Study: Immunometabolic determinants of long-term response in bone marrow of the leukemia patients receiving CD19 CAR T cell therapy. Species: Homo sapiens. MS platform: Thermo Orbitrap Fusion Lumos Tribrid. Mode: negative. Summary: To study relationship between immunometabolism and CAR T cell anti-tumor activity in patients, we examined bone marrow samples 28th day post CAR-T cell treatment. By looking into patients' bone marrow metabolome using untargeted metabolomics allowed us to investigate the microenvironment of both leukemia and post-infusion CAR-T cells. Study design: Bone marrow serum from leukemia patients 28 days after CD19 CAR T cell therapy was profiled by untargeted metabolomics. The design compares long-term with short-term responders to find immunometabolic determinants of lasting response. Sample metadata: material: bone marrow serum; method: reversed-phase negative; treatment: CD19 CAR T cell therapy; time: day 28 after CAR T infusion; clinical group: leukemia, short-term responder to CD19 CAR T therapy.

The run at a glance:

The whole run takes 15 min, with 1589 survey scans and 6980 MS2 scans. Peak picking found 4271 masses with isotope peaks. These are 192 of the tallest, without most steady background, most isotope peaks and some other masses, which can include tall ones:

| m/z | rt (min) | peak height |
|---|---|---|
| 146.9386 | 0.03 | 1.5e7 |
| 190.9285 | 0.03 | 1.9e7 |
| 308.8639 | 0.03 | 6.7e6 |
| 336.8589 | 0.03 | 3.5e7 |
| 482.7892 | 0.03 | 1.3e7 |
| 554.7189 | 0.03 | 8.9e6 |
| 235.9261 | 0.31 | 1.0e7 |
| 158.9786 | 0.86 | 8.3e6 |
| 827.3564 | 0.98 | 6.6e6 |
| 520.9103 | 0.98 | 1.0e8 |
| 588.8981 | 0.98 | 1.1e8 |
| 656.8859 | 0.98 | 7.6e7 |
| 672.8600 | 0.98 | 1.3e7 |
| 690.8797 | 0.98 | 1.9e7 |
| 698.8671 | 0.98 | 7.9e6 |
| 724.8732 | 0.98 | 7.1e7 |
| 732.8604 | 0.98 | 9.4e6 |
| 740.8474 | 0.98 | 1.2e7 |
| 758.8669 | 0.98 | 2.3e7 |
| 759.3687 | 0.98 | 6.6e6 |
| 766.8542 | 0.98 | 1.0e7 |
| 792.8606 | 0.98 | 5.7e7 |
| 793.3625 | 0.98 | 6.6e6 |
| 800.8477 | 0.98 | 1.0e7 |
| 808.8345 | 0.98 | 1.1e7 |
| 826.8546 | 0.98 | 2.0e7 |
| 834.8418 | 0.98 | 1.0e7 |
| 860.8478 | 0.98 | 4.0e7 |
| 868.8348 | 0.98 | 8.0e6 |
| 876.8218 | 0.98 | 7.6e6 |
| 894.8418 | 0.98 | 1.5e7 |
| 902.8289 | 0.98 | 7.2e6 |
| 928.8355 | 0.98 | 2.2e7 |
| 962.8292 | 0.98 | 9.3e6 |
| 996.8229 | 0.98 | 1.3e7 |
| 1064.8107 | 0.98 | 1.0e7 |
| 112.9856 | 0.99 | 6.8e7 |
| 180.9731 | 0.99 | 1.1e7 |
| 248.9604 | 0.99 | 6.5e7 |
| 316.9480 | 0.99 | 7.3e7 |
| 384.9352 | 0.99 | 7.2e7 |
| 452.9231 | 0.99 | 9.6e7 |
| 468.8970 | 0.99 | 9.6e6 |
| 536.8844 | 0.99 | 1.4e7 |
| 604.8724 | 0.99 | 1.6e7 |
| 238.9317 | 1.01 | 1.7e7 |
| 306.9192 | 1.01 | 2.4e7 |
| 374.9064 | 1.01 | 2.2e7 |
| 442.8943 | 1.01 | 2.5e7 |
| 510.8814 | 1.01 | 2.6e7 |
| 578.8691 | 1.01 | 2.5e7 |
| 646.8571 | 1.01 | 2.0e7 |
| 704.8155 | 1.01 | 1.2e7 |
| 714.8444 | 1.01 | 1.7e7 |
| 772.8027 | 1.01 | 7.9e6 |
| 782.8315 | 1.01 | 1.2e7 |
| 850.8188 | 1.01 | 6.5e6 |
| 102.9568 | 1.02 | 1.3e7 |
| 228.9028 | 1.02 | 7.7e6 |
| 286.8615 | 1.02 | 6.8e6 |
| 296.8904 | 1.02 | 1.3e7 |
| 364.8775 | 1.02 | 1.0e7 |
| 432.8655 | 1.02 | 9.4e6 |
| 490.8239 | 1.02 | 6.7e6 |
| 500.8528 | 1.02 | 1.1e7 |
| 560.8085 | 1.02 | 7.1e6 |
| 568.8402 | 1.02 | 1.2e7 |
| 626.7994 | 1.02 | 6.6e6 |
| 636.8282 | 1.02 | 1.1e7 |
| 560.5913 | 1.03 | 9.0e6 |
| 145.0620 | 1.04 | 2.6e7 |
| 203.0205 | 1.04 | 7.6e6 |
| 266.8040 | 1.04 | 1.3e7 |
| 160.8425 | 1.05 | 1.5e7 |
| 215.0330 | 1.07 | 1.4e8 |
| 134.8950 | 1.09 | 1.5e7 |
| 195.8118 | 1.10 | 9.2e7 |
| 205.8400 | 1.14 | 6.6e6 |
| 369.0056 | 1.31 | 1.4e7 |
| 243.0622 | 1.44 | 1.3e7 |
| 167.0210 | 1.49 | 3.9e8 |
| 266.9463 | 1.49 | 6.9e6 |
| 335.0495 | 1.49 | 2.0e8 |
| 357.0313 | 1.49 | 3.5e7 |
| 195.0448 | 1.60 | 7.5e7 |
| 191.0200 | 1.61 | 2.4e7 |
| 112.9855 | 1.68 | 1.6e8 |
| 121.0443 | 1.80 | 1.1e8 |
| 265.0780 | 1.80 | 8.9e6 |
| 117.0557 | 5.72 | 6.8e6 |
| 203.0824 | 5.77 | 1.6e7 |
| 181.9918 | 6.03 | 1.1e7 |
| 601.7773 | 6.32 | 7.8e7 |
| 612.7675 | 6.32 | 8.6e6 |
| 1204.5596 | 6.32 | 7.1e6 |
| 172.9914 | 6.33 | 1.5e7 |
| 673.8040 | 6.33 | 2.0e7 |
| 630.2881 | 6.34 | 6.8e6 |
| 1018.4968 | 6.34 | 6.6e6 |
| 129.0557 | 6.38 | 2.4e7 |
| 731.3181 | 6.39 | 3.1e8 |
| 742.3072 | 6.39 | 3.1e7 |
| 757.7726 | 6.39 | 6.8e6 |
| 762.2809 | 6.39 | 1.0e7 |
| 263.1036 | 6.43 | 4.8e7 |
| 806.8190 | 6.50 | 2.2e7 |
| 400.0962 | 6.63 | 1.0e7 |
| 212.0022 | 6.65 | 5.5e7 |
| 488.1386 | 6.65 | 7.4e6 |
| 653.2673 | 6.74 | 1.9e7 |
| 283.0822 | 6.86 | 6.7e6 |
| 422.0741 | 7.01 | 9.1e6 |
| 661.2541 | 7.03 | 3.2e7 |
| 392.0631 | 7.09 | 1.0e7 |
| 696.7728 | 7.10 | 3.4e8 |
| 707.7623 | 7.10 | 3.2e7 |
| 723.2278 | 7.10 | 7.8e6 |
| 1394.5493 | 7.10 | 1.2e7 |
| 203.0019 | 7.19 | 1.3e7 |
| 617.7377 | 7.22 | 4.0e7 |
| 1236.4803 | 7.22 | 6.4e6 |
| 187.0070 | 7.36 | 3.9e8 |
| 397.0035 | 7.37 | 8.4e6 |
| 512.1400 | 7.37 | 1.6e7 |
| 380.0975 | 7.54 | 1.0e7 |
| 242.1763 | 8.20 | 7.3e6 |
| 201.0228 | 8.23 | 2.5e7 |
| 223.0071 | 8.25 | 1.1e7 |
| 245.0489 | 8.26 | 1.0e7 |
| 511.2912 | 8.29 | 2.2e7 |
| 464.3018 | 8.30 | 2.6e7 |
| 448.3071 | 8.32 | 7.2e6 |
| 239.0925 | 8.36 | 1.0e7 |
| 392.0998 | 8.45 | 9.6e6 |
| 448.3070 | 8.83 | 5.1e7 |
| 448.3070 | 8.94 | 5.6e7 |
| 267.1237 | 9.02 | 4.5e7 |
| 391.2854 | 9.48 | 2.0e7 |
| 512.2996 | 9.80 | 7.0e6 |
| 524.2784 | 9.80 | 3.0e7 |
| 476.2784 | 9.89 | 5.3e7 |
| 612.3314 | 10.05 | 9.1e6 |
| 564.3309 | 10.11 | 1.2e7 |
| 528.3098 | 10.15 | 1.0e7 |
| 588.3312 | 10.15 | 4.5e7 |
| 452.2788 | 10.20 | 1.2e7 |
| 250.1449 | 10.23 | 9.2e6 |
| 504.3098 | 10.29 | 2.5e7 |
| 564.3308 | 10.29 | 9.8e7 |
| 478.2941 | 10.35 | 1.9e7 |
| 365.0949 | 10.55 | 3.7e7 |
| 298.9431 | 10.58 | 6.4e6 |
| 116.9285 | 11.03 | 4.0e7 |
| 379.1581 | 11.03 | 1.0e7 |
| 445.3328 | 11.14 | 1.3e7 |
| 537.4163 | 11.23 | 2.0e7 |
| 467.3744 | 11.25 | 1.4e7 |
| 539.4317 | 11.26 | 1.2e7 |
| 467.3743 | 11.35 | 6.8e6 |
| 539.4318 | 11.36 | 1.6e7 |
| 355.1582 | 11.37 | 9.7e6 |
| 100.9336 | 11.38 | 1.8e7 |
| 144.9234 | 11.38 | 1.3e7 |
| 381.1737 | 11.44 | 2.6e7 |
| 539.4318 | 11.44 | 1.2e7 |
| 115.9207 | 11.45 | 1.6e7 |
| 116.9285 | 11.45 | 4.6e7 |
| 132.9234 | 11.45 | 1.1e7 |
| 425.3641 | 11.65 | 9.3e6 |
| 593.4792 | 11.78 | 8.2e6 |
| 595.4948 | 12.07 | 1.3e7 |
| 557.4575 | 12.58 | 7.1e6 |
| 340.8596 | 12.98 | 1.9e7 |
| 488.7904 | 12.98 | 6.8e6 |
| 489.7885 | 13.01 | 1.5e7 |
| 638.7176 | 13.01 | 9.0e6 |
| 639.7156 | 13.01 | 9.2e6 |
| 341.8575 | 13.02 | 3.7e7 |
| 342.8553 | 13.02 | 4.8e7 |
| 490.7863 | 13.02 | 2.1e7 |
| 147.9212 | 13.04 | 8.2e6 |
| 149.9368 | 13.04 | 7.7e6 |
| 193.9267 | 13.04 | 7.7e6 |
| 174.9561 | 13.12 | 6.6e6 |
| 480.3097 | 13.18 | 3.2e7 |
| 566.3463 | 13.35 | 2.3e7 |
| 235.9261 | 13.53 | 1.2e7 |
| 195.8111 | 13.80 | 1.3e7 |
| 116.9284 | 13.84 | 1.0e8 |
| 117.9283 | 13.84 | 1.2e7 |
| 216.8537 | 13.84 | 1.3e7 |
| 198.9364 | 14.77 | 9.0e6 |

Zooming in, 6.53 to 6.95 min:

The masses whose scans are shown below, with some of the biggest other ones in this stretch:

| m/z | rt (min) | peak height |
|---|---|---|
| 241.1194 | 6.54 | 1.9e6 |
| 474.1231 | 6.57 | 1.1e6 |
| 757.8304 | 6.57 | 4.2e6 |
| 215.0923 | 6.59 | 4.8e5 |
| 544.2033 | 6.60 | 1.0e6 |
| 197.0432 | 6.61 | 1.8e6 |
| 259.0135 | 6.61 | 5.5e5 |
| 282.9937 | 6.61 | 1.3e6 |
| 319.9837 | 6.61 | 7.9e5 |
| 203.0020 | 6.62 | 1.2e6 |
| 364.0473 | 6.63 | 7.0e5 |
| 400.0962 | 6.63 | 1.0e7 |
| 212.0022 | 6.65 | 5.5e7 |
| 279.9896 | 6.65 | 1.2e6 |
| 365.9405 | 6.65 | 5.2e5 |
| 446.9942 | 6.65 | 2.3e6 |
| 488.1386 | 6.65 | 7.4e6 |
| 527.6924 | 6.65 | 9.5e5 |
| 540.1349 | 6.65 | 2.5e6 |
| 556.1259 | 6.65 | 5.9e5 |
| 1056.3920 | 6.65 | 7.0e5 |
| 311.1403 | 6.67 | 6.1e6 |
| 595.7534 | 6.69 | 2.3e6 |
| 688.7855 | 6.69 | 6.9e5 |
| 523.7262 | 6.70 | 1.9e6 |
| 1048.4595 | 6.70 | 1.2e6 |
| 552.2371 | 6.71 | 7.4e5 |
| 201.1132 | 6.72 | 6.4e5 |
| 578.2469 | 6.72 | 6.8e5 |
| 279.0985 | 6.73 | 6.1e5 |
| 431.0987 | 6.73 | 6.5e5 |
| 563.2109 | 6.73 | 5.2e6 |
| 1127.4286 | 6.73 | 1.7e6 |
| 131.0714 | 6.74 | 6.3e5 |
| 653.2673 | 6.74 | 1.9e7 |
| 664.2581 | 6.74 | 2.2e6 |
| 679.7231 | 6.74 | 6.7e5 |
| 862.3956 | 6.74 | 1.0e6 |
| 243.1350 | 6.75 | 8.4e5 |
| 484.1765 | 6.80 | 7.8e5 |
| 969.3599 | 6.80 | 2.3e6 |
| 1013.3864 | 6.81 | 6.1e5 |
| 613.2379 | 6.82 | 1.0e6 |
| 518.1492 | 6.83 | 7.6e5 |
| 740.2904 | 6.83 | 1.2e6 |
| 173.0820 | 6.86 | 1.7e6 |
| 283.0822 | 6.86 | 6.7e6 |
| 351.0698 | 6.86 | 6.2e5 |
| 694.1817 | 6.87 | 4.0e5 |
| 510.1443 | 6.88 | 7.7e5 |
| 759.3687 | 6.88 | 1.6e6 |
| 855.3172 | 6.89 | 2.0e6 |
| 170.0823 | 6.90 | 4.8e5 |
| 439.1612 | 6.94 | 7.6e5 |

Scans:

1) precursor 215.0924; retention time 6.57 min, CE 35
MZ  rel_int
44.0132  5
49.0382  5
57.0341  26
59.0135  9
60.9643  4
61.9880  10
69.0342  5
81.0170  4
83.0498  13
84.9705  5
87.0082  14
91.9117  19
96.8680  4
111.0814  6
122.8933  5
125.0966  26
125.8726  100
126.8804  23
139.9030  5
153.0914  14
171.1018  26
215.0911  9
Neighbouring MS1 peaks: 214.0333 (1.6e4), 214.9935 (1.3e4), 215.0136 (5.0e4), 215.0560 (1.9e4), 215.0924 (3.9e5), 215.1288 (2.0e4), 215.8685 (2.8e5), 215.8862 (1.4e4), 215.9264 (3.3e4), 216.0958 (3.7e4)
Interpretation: Ion formula probably C10H15O5-. Some main peaks are unassigned, so the spectrum may be mixed.

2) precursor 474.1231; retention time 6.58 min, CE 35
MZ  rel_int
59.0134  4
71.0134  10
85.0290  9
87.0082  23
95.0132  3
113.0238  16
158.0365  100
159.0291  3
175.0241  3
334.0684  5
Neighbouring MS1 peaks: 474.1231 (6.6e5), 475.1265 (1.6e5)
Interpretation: Ion C23H24NO8S-, likely [M-H]- of C23H25NO8S; structure open.
Possible structures for C23H25NO8S [M-H]- (probability): NCCC(Oc1cccc2cc(OC3OC(C(=O)O)C(O)C(O)C3O)ccc12)c1cccs1 (in silico), p=0.08; NCCC(Oc1cccc2c(OC3OC(C(=O)O)C(O)C(O)C3O)cccc12)c1cccs1 (in silico), p=0.06; NCCC(Oc1ccc(OC2OC(C(=O)O)C(O)C(O)C2O)c2ccccc12)c1cccs1 (in silico), p=0.04; something else, p=0.82
Annotated peaks: m/z 158.0365 C10H6O2-•; m/z 113.0238 C5H5O3-; m/z 87.0082 C3H3O3-; m/z 85.0290 C4H5O2-; m/z 71.0134 C3H3O2-

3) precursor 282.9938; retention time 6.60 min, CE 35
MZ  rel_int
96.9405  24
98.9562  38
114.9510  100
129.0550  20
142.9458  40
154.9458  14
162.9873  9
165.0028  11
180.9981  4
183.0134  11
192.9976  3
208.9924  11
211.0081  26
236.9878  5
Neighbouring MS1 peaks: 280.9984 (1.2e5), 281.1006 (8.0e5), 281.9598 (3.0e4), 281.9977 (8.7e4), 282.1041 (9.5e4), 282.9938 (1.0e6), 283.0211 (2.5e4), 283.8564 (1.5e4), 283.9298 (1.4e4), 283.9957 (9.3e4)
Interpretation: Losses from the precursor: C2H2O3 to 208.9924. No formula scored well. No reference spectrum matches.

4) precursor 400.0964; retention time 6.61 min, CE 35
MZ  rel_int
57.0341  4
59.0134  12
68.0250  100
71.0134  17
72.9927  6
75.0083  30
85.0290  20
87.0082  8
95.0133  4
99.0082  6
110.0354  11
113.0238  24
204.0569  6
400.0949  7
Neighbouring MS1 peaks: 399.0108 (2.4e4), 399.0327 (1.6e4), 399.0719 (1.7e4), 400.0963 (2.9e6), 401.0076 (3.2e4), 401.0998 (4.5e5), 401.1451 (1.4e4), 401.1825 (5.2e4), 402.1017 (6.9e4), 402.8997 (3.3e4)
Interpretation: Ion C16H16F2N3O7-, likely [M-H]- of C16H17F2N3O7; structure open. Class: Organooxygen compounds.
Possible structures for C16H17F2N3O7 [M-H]- (probability): O=C(O)C1OC(OC(Cn2cncn2)c2ccc(F)cc2F)C(O)C(O)C1O (in silico), p=0.22; something else, p=0.78
Annotated peaks: m/z 400.0949 C16H16F2N3O7- precursor; m/z 204.0569 C10H7FN3O-; m/z 113.0238 C5H5O3-; m/z 110.0354 C4H4N3O-; m/z 99.0082 C4H3O3-; m/z 87.0082 C3H3O3-; m/z 85.0290 C4H5O2-; m/z 75.0083 C2H3O3-; m/z 72.9927 C2HO3-; m/z 71.0134 C3H3O2-; m/z 59.0134 C2H3O2-; m/z 57.0341 C3H5O-

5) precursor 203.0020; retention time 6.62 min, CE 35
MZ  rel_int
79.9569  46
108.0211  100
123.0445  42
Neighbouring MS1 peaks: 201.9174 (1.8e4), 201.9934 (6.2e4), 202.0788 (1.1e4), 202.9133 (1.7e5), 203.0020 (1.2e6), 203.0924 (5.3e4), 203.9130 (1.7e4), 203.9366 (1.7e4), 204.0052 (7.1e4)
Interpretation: Ion C7H7O5S-, likely [M-H]- of C7H8O5S; structure open. Class: Organic sulfuric acids and derivatives. This scan alone may not settle the call.
Possible structures for C7H8O5S [M-H]- (probability): 2-Methoxyphenol sulfate, COc1ccccc1OS(=O)(=O)O, p=0.11; 3-Methoxyphenol sulfate, COc1cccc(OS(=O)(=O)O)c1, p=0.03; something else, p=0.86
Annotated peaks: m/z 123.0445 C7H7O2-; m/z 108.0211 C6H4O2-•

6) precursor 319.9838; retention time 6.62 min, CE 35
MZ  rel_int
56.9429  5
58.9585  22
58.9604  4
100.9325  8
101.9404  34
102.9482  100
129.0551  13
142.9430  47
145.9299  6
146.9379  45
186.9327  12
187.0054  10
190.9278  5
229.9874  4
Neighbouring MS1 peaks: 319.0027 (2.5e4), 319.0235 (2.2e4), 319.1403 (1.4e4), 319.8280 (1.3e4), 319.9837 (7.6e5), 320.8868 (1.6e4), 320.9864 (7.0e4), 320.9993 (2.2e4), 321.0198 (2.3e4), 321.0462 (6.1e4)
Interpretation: Likely inorganic or metal-containing ion.

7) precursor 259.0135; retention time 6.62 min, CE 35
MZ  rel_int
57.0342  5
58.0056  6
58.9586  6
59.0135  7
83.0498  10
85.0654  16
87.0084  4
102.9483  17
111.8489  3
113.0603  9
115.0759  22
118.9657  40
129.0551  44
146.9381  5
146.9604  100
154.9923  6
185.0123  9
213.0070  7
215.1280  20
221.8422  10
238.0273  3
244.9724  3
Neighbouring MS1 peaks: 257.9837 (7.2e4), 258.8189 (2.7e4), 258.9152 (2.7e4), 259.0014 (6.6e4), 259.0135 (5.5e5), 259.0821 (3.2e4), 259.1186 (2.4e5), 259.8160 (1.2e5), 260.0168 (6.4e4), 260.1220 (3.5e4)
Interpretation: Likely inorganic or metal-containing ion.

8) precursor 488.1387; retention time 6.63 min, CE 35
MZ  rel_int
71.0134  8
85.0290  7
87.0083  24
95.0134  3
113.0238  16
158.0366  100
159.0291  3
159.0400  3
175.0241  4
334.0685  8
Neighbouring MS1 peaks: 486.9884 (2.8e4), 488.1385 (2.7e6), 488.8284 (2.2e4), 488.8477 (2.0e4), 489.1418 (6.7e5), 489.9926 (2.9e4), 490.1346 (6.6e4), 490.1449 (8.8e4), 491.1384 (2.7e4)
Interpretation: Composition C24H26NO8S-; not identified further. Class: Organooxygen compounds.
Annotated peaks: m/z 158.0366 C10H6O2-•; m/z 113.0238 C5H5O3-; m/z 87.0083 C3H3O3-; m/z 85.0290 C4H5O2-; m/z 71.0134 C3H3O2-

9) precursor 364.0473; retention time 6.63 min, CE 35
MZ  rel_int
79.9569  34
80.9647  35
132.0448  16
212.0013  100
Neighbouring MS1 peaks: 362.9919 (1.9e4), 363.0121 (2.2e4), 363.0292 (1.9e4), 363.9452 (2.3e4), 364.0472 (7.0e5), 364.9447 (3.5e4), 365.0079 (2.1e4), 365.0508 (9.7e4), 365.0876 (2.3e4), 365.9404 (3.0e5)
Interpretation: Ranked ion formulas (unconfirmed): C9H19NO10PS-, score 0.09. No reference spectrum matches.

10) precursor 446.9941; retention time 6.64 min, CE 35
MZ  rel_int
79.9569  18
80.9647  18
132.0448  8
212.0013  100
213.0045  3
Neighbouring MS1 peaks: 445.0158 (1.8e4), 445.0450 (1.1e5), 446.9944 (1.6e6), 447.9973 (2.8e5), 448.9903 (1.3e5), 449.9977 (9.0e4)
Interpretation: Likely inorganic or metal-containing ion. This scan alone may not settle the call.

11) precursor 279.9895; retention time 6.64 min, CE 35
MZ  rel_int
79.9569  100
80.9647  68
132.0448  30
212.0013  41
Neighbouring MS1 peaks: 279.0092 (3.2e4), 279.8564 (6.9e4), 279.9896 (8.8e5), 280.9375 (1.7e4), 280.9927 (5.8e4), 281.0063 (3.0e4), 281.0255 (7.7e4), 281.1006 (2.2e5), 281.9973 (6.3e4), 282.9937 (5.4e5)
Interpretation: Likely Indoxyl sulfate, O=S(=O)(O)Oc1c[nH]c2ccccc12 (C8H7NO4S, [M-H+HCOONa]-). Class: Organic sulfuric acids and derivatives. This ion alone may not settle the call.
Annotated peaks: m/z 212.0013 C8H6NO4S-; m/z 132.0448 C8H6NO- from *Oc1c[nH]c2ccccc12; m/z 80.9647 HO3S-

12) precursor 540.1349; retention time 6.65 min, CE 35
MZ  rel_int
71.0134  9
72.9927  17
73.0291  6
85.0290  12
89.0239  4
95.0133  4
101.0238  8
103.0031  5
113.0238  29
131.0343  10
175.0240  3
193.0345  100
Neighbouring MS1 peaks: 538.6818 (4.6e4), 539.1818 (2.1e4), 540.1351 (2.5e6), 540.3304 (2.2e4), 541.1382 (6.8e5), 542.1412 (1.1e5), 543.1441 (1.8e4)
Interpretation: Ranked ion formulas (unconfirmed): C23H26NO14-, score 0.41. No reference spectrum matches.

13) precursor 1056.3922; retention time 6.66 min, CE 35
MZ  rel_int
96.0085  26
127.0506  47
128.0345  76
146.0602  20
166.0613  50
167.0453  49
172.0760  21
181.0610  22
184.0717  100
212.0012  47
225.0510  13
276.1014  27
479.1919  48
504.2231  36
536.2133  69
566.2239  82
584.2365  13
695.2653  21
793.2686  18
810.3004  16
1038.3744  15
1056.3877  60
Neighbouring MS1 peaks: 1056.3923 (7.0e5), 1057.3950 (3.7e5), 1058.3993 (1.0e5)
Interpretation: Losses from the precursor: H2O to 1038.3744. No formula scored well. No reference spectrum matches.

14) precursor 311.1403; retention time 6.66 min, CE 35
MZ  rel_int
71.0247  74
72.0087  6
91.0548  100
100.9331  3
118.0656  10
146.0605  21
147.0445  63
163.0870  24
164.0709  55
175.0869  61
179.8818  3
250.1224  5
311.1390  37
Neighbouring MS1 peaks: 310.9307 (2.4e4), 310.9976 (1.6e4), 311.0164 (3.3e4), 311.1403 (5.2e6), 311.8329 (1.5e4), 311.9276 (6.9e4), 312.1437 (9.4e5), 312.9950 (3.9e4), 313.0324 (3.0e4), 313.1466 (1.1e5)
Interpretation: Composition C18H19N2O3-; not identified further. Class: Carboxylic acids and derivatives.
Annotated peaks: m/z 311.1390 C18H19N2O3- precursor; m/z 250.1224 C17H16NO-; m/z 175.0869 C10H11N2O-; m/z 164.0709 C9H10NO2-; m/z 163.0870 C9H11N2O-; m/z 147.0445 C9H7O2-; m/z 146.0605 C9H8NO-; m/z 118.0656 C8H8N-; m/z 91.0548 C7H7-; m/z 72.0087 C2H2NO2-; m/z 71.0247 C2H3N2O-

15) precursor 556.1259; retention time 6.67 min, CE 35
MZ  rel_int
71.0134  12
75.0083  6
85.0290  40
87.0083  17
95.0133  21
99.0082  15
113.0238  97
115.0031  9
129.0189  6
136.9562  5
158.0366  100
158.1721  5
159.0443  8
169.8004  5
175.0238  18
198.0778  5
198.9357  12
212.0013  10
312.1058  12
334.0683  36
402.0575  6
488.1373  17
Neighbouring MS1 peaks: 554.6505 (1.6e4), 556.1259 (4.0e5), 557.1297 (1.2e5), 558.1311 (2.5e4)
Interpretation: No formula scored well. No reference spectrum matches.

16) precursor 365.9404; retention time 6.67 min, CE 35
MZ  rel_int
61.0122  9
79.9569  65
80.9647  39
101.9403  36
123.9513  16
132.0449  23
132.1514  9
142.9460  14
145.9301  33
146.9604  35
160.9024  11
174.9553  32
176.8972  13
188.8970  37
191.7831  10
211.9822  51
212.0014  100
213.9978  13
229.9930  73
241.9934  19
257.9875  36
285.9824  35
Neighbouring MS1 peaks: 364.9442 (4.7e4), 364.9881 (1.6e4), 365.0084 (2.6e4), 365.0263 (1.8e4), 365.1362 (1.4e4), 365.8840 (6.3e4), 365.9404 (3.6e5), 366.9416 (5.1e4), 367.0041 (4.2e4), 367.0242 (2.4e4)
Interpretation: Likely inorganic or metal-containing ion.

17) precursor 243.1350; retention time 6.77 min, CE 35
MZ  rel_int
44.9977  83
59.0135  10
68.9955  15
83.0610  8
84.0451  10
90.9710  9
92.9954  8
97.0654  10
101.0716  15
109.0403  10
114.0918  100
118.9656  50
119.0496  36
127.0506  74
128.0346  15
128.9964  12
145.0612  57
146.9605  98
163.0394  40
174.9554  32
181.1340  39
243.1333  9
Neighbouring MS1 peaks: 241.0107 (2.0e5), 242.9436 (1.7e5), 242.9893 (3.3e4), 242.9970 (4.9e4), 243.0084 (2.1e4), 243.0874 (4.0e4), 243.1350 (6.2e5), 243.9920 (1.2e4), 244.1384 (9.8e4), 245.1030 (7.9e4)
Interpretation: Ion C11H19N2O4-, likely [M-H]- of C11H20N2O4; structure open. Class: Carboxylic acids and derivatives.
Possible structures for C11H20N2O4 [M-H]- (probability): hexanoylglutamine, CCCCCC(=O)NC(CCC(N)=O)C(=O)O, p=0.22; isocaproylglutamine, CC(C)CCC(=O)NC(CCC(N)=O)C(=O)O, p=0.12; something else, p=0.66
Annotated peaks: m/z 243.1333 C11H19N2O4- precursor; m/z 181.1340 C10H17N2O-; m/z 145.0612 C5H9N2O3-; m/z 128.0346 C5H6NO3-; m/z 127.0506 C5H7N2O2-; m/z 119.0496 C8H7O-; m/z 114.0918 C6H12NO-; m/z 109.0403 C5H5N2O-; m/z 101.0716 C4H9N2O-; m/z 97.0654 C6H9O-; m/z 84.0451 C4H6NO-; m/z 83.0610 C4H7N2-; m/z 59.0135 C2H3O2-; m/z 44.9977 CHO2-

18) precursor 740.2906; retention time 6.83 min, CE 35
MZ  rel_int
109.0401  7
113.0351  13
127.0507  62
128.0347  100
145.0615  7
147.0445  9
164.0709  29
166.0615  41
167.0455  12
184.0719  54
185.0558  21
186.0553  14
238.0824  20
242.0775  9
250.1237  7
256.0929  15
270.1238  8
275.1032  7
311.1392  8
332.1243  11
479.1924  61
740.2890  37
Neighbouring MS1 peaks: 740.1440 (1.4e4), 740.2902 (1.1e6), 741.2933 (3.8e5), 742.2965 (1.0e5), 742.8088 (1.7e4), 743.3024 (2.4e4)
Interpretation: Ion C34H42N7O12-, likely [M-H]- of C34H43N7O12; structure open.
Possible structures for C34H43N7O12 [M-H]- (probability): NC(=O)CC(N)C(=O)NC(CCC(=O)O)C(=O)NC(CCC(=O)O)C(=O)NCC(=O)NC(Cc1ccccc1)C(=O)NC(Cc1ccccc1)C(=O)O, p=0.43; something else, p=0.57
Annotated peaks: m/z 740.2890 C34H42N7O12- precursor; m/z 311.1392 C18H19N2O3-; m/z 270.1238 C15H16N3O2-; m/z 256.0929 C10H14N3O5-; m/z 238.0824 C10H12N3O4-; m/z 186.0553 C11H8NO2-; m/z 185.0558 C7H9N2O4-; m/z 184.0719 C7H10N3O3-; m/z 167.0455 C7H7N2O3-; m/z 166.0615 C7H8N3O2-; m/z 164.0709 C9H10NO2-; m/z 147.0445 C9H7O2-; m/z 145.0615 C5H9N2O3-; m/z 128.0347 C5H6NO3-; m/z 127.0507 C5H7N2O2-; m/z 113.0351 C4H5N2O2-; m/z 109.0401 C5H5N2O-

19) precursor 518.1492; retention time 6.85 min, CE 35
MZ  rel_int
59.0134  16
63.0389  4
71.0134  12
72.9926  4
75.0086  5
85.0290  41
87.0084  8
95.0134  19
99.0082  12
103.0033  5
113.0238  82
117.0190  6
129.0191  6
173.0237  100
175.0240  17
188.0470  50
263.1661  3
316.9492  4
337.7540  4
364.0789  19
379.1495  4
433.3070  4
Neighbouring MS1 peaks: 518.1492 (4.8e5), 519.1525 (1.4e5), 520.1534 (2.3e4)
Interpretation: [M-H]- of C25H29NO9S; a weak lead is CNCCC(Oc1cccc2c(OC3OC(C(=O)O)C(O)C(O)C3O)c(OC)ccc12)c1cccs1 or something close to it.
Possible structures for C25H29NO9S [M-H]- (probability): CNCCC(Oc1cccc2c(OC3OC(C(=O)O)C(O)C(O)C3O)c(OC)ccc12)c1cccs1, p=0.34; something else, p=0.66
Annotated peaks: m/z 364.0789 C17H16O9-•; m/z 188.0470 C11H8O3-•; m/z 175.0240 C6H7O6-; m/z 129.0191 C5H5O4-; m/z 117.0190 C4H5O4-; m/z 113.0238 C5H5O3-; m/z 103.0033 C3H3O4-; m/z 99.0082 C4H3O3-; m/z 95.0134 C5H3O2-; m/z 87.0084 C3H3O3-; m/z 85.0290 C4H5O2-; m/z 75.0086 C2H3O3-; m/z 71.0134 C3H3O2-; m/z 59.0134 C2H3O2-

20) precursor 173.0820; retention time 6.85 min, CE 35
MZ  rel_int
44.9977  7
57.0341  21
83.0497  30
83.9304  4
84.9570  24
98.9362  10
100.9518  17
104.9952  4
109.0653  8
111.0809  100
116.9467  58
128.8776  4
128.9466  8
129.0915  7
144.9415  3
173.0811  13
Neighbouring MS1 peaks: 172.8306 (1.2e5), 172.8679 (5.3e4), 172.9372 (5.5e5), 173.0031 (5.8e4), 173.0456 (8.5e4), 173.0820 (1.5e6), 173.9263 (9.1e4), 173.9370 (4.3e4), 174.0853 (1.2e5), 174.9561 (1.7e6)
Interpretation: Ion C8H13O4-, likely [M-H]- of C8H14O4; structure open. Class: Fatty Acyls.
Annotated peaks: m/z 173.0811 C8H13O4- precursor; m/z 129.0915 C7H13O2-; m/z 111.0809 C7H11O-; m/z 109.0653 C7H9O-; m/z 83.0497 C5H7O-; m/z 57.0341 C3H5O-; m/z 44.9977 CHO2-

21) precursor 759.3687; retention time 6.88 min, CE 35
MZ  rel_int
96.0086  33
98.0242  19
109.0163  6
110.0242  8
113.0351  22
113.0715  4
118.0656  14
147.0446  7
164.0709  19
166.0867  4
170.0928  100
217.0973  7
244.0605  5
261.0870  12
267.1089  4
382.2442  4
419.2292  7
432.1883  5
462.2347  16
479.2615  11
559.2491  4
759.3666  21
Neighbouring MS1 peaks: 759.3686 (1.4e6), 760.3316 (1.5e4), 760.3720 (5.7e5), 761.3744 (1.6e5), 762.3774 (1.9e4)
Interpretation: Ion C35H51N8O11-, likely [M-H]- of C35H52N8O11; structure open. Class: Carboxylic acids and derivatives.
Annotated peaks: m/z 759.3666 C35H51N8O11- precursor; m/z 559.2491 C26H35N6O8-; m/z 479.2615 C26H39O8-; m/z 419.2292 C22H27N8O-; m/z 382.2442 C18H32N5O4-; m/z 261.0870 C13H13N2O4-; m/z 244.0605 C13H10NO4-; m/z 217.0973 C12H13N2O2-; m/z 170.0928 C7H12N3O2-; m/z 164.0709 C9H10NO2-; m/z 147.0446 C9H7O2-; m/z 118.0656 C8H8N-; m/z 113.0715 C5H9N2O-; m/z 113.0351 C4H5N2O2-; m/z 110.0242 C5H4NO2-; m/z 98.0242 C4H4NO2-; m/z 96.0086 C4H2NO2-

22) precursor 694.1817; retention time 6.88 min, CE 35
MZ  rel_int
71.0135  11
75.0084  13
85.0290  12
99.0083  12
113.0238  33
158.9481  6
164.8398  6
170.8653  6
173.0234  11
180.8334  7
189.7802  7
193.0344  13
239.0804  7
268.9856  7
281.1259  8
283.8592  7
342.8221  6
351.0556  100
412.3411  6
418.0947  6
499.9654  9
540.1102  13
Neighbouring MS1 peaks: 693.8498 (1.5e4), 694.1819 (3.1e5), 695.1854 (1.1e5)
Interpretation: No formula scored well. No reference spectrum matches.

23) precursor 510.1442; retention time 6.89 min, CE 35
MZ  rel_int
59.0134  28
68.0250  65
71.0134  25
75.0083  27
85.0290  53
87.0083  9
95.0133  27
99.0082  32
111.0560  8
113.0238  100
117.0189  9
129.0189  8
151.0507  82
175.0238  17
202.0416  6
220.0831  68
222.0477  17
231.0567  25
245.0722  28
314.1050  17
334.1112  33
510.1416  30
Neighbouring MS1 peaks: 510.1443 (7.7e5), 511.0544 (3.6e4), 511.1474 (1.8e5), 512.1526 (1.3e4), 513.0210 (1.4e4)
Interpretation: Losses from the precursor: C6H8O6 to 334.1112. No formula scored well. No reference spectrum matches.

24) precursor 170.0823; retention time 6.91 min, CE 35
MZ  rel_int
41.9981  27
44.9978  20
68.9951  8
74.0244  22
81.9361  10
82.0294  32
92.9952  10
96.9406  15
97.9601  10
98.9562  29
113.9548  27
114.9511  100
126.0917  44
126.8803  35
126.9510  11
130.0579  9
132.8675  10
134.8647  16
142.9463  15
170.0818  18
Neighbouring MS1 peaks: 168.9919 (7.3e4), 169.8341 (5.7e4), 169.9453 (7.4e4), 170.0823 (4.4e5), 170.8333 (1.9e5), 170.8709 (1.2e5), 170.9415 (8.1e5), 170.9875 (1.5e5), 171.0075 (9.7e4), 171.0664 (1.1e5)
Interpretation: Ion formula probably C8H12NO3-. Some main peaks are unassigned, so the spectrum may be mixed.

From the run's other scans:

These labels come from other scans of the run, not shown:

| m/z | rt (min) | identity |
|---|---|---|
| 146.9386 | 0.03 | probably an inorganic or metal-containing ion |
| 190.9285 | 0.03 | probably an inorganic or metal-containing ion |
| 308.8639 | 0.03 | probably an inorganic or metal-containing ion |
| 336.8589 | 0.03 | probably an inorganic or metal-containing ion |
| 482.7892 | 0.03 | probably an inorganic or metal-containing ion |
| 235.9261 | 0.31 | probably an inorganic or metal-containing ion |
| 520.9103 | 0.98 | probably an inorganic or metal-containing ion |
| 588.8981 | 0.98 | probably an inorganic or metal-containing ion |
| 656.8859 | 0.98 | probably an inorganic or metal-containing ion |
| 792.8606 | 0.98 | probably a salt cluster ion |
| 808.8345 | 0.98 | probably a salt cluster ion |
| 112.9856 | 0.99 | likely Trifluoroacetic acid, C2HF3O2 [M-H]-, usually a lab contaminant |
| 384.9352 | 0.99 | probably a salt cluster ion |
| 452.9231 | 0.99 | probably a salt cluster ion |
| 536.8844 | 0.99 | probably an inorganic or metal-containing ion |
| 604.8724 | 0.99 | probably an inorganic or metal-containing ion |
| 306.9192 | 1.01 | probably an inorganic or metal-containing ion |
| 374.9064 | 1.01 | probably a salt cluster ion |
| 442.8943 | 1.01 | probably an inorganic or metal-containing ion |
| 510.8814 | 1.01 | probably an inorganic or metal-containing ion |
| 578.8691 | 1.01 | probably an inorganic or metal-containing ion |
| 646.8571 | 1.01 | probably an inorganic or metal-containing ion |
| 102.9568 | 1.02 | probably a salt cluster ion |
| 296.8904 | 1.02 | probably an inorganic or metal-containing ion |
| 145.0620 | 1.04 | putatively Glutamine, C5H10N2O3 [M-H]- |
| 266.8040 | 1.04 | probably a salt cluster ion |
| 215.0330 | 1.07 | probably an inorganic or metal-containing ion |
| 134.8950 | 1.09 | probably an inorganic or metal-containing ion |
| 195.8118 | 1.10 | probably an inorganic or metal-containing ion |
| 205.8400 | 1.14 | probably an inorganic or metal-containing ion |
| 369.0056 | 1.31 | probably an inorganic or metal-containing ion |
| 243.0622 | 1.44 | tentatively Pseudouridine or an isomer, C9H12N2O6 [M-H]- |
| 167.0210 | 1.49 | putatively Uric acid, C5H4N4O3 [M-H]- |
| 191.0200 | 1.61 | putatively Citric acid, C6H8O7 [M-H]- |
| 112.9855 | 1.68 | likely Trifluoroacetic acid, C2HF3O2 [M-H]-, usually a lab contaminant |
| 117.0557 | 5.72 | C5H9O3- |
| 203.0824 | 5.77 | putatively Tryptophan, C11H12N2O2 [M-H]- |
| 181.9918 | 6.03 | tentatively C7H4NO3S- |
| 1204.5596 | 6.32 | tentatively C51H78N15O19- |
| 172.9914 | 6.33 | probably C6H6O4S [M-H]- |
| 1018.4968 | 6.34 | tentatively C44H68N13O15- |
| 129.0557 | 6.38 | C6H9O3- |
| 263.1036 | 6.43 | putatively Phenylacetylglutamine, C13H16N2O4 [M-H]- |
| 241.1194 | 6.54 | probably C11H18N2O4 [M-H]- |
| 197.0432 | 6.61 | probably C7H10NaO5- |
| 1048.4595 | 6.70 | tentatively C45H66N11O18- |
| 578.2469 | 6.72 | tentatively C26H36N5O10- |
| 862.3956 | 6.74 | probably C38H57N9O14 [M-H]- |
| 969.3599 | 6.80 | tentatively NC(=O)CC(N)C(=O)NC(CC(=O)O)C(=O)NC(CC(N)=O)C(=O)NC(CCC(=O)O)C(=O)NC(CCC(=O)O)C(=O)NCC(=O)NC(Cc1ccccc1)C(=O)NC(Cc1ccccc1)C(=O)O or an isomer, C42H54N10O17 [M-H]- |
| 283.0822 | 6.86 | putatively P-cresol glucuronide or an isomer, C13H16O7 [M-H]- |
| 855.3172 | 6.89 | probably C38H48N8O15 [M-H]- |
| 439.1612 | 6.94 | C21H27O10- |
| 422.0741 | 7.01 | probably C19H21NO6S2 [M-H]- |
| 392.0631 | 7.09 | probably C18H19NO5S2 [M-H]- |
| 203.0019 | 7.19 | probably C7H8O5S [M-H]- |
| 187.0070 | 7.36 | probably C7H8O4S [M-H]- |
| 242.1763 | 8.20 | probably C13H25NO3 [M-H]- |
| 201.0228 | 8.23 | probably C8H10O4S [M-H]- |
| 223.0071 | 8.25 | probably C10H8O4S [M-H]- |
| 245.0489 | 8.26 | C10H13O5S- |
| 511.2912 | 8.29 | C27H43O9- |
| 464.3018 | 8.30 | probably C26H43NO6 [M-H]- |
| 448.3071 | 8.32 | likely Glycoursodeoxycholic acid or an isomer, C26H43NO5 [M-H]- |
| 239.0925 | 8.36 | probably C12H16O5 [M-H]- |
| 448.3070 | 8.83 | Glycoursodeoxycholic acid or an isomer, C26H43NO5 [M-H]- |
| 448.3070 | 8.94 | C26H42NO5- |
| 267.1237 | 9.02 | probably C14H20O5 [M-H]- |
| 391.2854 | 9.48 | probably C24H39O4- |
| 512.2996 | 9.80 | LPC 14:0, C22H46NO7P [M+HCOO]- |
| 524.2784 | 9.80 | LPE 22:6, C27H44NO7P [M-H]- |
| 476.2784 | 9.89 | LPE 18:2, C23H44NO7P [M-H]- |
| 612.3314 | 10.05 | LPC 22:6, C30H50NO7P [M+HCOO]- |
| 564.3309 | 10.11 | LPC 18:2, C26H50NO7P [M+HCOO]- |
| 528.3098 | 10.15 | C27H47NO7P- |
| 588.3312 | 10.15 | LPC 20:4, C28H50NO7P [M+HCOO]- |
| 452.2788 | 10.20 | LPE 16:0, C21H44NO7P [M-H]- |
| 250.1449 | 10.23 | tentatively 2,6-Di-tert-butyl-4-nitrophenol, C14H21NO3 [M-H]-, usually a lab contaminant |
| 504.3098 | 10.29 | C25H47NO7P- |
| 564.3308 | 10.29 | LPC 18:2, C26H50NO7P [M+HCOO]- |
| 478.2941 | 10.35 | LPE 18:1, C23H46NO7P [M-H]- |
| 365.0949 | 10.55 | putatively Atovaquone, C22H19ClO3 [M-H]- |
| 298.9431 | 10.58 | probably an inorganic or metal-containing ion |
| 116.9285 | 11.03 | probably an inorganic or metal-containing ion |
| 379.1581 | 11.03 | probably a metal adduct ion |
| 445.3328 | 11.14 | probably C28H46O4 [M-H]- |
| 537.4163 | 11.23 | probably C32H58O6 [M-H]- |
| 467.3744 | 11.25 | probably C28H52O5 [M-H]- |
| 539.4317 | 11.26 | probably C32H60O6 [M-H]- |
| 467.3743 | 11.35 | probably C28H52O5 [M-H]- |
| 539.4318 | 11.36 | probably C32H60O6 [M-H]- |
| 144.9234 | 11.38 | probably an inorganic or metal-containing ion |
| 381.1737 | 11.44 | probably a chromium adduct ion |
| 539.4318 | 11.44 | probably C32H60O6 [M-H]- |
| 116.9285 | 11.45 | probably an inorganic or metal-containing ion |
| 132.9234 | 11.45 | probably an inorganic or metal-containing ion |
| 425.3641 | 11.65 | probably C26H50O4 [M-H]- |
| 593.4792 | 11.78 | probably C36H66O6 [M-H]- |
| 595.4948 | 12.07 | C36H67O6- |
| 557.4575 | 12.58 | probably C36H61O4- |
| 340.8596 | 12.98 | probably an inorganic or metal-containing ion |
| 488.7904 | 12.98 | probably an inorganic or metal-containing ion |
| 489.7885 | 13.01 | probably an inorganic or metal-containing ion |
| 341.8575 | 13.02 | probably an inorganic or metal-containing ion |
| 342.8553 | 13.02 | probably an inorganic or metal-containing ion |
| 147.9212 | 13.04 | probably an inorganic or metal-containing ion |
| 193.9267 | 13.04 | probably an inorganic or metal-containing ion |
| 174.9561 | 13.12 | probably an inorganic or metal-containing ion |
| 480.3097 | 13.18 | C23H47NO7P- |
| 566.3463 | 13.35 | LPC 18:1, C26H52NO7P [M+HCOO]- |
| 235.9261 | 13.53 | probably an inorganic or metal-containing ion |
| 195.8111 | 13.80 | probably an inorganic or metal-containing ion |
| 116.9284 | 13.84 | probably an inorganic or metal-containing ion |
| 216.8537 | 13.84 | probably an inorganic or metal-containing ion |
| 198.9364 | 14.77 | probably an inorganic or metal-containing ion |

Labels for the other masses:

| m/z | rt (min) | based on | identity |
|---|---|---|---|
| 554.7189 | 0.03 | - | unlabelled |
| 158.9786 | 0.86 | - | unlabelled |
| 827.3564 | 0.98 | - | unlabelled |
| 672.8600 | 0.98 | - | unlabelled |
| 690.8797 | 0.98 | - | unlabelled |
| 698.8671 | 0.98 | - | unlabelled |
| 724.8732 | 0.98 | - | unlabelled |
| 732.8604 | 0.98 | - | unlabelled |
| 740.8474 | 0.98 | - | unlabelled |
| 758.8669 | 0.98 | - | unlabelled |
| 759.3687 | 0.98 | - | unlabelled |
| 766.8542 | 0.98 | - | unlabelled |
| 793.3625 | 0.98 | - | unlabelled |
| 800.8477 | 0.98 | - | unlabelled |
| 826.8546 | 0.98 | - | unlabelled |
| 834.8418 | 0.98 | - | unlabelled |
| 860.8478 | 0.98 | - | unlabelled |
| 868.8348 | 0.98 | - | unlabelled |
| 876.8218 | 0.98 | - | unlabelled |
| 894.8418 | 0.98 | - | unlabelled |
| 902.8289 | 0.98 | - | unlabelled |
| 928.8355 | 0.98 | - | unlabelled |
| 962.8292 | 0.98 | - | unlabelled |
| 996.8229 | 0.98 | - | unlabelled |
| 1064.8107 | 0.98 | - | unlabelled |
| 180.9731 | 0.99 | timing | probably [M-H+HCOONa]- of the molecule that gives 112.9856 (likely Trifluoroacetic acid), usually a lab contaminant |
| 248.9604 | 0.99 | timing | probably [2M+Na-2H]- of the molecule that gives 112.9856 (likely Trifluoroacetic acid), usually a lab contaminant |
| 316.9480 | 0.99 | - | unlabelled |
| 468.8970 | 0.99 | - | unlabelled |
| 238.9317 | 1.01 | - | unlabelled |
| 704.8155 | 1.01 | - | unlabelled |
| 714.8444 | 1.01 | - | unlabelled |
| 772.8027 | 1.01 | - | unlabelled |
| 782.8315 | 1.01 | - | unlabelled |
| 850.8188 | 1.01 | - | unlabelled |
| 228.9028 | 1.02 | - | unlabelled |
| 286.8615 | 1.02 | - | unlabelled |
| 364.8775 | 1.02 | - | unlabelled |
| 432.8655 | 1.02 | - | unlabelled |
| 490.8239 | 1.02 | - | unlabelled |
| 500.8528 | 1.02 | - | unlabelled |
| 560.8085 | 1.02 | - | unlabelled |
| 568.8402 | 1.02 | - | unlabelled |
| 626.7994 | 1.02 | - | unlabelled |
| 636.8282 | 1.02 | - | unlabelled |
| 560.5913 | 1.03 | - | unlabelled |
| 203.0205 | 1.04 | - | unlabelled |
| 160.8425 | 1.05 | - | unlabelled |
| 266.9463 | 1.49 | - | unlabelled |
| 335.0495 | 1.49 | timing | probably [2M-H]- of the molecule that gives 167.0210 (putatively Uric acid) |
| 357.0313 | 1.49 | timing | probably [2M+Na-2H]- of the molecule that gives 167.0210 (putatively Uric acid) |
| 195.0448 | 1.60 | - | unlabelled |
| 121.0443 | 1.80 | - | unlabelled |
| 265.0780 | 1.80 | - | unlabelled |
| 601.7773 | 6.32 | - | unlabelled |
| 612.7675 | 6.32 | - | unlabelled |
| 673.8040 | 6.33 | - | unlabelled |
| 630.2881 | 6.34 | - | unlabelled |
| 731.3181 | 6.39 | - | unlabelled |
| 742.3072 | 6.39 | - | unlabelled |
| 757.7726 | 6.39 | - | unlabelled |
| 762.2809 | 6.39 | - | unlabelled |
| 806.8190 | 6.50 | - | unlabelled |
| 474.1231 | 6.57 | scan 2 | probably C23H25NO8S [M-H]- |
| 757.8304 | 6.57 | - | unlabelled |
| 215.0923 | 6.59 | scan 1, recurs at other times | tentatively C10H15O5- (the spectrum may be mixed) (perhaps background, or a peak's tail) |
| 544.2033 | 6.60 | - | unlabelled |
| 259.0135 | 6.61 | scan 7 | probably an inorganic or metal-containing ion |
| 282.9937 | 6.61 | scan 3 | unlabelled |
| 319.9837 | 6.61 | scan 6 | probably an inorganic or metal-containing ion |
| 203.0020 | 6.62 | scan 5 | probably C7H8O5S [M-H]- |
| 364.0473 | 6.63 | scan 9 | unlabelled |
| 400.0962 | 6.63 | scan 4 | probably C16H17F2N3O7 [M-H]- |
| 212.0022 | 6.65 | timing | probably [M-H]- of the molecule that gives 279.9896 (likely Indoxyl sulfate) |
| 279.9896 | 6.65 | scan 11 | likely Indoxyl sulfate, C8H7NO4S [M-H+HCOONa]- |
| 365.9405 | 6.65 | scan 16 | probably an inorganic or metal-containing ion |
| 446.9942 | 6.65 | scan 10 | probably an inorganic or metal-containing ion |
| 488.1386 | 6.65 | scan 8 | C24H26NO8S- |
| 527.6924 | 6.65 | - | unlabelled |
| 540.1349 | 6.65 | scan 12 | unlabelled |
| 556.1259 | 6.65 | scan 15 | unlabelled |
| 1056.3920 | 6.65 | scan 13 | unlabelled |
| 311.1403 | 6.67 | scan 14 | C18H19N2O3- |
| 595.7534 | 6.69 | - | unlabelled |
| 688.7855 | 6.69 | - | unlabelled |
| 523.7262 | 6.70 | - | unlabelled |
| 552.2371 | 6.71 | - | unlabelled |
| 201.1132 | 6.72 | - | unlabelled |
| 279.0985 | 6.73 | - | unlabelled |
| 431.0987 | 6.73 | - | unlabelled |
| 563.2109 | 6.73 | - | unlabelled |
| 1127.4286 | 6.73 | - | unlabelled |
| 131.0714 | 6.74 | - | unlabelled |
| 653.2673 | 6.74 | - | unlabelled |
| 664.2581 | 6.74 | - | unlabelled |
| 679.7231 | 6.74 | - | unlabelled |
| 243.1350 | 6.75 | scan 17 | probably C11H20N2O4 [M-H]- |
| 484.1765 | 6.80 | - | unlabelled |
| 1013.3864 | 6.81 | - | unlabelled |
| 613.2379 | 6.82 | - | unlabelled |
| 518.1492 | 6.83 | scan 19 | tentatively CNCCC(Oc1cccc2c(OC3OC(C(=O)O)C(O)C(O)C3O)c(OC)ccc12)c1cccs1 or an isomer, C25H29NO9S [M-H]- |
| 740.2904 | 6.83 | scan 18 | probably C34H43N7O12 [M-H]- |
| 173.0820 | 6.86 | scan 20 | probably C8H14O4 [M-H]- |
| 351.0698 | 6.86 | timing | probably [M-H+HCOONa]- of the molecule that gives 283.0822 (putatively P-cresol glucuronide or an isomer) |
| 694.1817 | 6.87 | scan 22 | unlabelled |
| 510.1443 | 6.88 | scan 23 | unlabelled |
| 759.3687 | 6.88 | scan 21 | probably C35H52N8O11 [M-H]- |
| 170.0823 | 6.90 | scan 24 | tentatively C8H12NO3- (the spectrum may be mixed) |
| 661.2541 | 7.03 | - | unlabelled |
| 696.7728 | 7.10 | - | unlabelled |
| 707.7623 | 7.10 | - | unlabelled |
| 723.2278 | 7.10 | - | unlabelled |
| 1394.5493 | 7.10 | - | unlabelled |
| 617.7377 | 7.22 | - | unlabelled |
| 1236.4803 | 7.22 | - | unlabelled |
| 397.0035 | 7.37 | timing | probably [2M+Na-2H]- of the molecule that gives 187.0070 (C7H8O4S) |
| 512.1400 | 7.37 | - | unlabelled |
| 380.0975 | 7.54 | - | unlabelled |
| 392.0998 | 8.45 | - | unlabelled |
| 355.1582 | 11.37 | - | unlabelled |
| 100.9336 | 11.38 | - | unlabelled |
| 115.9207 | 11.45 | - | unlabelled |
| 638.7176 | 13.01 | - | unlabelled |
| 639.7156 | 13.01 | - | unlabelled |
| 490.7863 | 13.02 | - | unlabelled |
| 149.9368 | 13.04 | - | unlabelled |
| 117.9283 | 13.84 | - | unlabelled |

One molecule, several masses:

- At 0.99 min, 3 masses probably come from one molecule, likely Trifluoroacetic acid (C2HF3O2), usually a lab contaminant: 112.9856 [M-H]-, 180.9731 [M-H+HCOONa]- and 248.9604 [2M+Na-2H]-.
- At 1.49 min, 3 masses probably come from one molecule, putatively Uric acid (C5H4N4O3): 167.0210 [M-H]-, 335.0495 [2M-H]- and 357.0313 [2M+Na-2H]-.
- At 6.65 min, 2 masses probably come from one molecule, likely Indoxyl sulfate (C8H7NO4S): 279.9896 [M-H+HCOONa]- and 212.0022 [M-H]-.
- At 6.86 min, 2 masses probably come from one molecule, putatively P-cresol glucuronide or an isomer (C13H16O7): 283.0822 [M-H]- and 351.0698 [M-H+HCOONa]-.
- At 7.36 min, 2 masses probably come from one molecule, C7H8O4S: 187.0070 [M-H]- and 397.0035 [2M+Na-2H]-.